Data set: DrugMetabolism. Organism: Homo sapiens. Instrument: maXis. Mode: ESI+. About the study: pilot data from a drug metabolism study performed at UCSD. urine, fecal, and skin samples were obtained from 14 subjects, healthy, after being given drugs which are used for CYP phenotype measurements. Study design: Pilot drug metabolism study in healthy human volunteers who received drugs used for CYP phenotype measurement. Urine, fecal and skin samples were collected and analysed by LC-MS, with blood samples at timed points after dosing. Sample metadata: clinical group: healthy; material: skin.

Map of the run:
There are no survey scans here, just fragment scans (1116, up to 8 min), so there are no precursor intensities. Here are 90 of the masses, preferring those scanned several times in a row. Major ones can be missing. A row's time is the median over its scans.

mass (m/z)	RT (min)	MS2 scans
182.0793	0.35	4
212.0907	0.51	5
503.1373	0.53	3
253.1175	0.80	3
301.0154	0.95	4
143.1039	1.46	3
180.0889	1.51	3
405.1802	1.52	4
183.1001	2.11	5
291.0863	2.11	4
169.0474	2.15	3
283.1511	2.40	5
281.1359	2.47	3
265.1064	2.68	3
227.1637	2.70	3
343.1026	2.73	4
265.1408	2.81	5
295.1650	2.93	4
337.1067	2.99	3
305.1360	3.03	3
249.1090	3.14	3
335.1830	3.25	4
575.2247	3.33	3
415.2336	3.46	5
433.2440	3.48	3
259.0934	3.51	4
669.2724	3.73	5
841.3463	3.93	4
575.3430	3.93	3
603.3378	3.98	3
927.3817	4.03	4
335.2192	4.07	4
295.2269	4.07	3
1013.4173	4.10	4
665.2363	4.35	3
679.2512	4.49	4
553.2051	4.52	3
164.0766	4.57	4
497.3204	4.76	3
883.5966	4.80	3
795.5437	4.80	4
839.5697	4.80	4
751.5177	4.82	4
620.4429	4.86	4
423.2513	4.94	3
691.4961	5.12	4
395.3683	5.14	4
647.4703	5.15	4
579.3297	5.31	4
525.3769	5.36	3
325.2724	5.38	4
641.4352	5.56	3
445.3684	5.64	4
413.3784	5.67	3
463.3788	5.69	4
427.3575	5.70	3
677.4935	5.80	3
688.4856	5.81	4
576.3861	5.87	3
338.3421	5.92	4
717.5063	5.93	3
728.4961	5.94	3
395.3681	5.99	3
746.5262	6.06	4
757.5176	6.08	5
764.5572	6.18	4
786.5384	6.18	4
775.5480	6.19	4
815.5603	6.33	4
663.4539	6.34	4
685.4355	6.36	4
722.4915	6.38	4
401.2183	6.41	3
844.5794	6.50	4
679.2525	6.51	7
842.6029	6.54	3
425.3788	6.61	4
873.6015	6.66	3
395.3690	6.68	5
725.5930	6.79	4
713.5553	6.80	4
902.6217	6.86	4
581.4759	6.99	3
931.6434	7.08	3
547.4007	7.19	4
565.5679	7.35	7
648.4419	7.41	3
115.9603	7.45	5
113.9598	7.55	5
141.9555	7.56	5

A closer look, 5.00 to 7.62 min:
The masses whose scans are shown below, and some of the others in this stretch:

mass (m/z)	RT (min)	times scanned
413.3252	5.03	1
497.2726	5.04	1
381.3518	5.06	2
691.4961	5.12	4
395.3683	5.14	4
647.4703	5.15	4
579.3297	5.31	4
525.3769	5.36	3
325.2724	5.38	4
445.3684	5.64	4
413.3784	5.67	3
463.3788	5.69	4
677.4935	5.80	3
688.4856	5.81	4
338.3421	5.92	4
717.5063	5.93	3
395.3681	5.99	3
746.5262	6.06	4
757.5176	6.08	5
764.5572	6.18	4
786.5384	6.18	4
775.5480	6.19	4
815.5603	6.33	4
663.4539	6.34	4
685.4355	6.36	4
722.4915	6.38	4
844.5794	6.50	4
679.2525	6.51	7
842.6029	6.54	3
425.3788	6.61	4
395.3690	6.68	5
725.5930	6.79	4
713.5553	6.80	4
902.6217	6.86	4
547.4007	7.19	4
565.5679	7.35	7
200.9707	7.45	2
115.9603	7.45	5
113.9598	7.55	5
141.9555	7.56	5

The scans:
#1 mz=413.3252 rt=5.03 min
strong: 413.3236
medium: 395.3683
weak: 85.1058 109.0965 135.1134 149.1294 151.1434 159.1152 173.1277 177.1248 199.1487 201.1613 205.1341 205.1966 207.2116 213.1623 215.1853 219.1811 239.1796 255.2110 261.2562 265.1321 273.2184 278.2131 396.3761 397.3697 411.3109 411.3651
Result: Best ion formula, uncertain: C22H46NaO5+. This ion alone may not settle the call.

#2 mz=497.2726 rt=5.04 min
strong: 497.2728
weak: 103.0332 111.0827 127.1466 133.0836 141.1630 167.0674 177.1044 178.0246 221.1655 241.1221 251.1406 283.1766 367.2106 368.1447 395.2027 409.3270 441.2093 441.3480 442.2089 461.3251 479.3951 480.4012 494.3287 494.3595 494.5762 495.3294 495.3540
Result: Precursor loses C4H8 to 441.2093. Ion formula C24H42NaO9+; adduct and structure open. This ion alone may not settle the call.

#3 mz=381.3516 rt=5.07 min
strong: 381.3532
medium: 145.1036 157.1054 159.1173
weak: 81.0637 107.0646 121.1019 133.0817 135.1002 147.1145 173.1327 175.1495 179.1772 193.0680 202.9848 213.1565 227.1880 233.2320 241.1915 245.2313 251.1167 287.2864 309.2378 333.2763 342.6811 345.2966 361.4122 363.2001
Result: Ion formula C28H45+; adduct and structure open. This scan alone may not settle the call.

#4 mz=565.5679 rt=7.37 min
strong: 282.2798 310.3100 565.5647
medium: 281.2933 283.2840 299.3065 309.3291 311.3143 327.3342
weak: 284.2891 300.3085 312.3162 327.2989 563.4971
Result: Likely N-[2-(hexadecanoylamino)ethyl]octadecanamide, CCCCCCCCCCCCCCCCCC(=O)NCCNC(=O)CCCCCCCCCCCCCCC or a close isomer (C36H72N2O2, [M+H]+).

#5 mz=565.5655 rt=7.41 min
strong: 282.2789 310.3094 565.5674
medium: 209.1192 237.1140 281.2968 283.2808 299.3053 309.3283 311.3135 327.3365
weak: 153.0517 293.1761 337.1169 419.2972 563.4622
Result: Likely N-[2-(hexadecanoylamino)ethyl]octadecanamide, CCCCCCCCCCCCCCCCCC(=O)NCCNC(=O)CCCCCCCCCCCCCCC or a close isomer (C36H72N2O2, [M+H]+).

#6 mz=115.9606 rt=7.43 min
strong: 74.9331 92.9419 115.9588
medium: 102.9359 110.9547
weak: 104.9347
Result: Reads as inorganic or metal-containing ion.

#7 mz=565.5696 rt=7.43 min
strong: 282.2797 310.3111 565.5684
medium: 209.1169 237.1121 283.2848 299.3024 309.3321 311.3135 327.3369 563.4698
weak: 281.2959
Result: Tentatively N-[2-(hexadecanoylamino)ethyl]octadecanamide, CCCCCCCCCCCCCCCCCC(=O)NCCNC(=O)CCCCCCCCCCCCCCC or a related isomer (C36H72N2O2, [M+H]+). This scan alone may not settle the call.

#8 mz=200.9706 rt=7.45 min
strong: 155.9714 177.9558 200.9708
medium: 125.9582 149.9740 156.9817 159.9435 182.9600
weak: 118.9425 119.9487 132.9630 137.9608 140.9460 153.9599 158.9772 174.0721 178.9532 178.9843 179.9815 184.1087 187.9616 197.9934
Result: Reads as inorganic or metal-containing ion. This scan alone may not settle the call.

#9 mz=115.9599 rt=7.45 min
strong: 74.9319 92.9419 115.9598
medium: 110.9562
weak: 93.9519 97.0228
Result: Reads as inorganic or metal-containing ion.

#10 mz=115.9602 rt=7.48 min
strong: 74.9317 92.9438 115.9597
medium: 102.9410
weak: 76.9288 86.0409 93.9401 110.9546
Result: Reads as inorganic or metal-containing ion.

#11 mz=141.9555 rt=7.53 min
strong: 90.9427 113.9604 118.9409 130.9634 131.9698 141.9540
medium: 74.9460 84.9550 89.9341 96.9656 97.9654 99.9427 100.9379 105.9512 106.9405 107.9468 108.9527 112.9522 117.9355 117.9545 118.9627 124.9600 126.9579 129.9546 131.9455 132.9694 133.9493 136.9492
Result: Reads as inorganic or metal-containing ion.

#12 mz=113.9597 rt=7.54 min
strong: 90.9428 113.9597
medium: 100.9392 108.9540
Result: Reads as inorganic or metal-containing ion.

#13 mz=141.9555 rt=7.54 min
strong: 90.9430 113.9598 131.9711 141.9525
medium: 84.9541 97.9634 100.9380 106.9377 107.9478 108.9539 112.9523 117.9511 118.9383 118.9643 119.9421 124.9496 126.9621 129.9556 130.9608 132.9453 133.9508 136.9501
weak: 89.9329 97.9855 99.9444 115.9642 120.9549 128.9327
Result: Reads as inorganic or metal-containing ion.

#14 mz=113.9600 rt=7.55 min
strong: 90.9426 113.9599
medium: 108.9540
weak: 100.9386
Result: Reads as inorganic or metal-containing ion.

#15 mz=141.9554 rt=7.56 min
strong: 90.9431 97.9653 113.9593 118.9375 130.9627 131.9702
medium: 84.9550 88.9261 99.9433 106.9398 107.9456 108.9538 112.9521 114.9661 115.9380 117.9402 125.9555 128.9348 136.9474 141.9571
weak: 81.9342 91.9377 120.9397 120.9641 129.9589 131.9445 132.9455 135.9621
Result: Reads as inorganic or metal-containing ion.

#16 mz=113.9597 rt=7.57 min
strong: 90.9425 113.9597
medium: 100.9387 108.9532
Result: Reads as inorganic or metal-containing ion.

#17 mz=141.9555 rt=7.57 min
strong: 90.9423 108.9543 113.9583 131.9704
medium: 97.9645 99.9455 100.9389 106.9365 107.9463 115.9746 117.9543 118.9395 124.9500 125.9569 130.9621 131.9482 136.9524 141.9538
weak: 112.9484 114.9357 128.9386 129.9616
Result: Reads as inorganic or metal-containing ion.

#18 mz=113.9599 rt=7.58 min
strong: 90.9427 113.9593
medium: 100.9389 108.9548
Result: Reads as inorganic or metal-containing ion.

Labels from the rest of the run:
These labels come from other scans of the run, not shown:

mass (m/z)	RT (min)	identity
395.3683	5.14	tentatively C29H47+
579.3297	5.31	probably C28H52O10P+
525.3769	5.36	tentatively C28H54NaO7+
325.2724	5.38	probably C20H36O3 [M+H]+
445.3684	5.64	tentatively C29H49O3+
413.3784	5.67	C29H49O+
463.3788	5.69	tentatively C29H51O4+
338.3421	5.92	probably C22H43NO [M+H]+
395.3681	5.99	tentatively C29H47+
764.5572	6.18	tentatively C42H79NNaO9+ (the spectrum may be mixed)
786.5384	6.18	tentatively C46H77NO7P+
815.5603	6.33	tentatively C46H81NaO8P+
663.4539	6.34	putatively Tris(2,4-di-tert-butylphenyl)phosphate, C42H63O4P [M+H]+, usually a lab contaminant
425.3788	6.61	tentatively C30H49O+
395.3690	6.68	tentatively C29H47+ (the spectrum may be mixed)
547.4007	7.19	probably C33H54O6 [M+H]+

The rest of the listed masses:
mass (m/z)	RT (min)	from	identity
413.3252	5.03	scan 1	tentatively C22H46NaO5+
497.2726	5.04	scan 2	probably C24H42NaO9+
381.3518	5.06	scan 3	probably C28H45+
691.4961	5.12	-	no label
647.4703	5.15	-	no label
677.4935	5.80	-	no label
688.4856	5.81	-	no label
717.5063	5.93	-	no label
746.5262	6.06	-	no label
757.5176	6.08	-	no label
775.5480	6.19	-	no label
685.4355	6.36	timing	probably [M+Na]+ of the molecule that gives 663.4539 (putatively Tris(2,4-di-tert-butylphenyl)phosphate), usually a lab contaminant
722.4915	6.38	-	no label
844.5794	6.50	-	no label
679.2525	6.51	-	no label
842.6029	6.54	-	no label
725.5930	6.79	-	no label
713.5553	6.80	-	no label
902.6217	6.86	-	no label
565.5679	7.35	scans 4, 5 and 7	likely N-[2-(hexadecanoylamino)ethyl]octadecanamide or an isomer, C36H72N2O2 [M+H]+, usually a lab contaminant
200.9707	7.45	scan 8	probably an inorganic or metal-containing ion
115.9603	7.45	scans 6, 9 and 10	probably an inorganic or metal-containing ion
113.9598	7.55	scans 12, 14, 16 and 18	probably an inorganic or metal-containing ion
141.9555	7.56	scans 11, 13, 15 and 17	probably an inorganic or metal-containing ion

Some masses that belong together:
- At 6.34 min, 2 masses probably come from one molecule, putatively Tris(2,4-di-tert-butylphenyl)phosphate (C42H63O4P), usually a lab contaminant: 663.4539 [M+H]+ and 685.4355 [M+Na]+.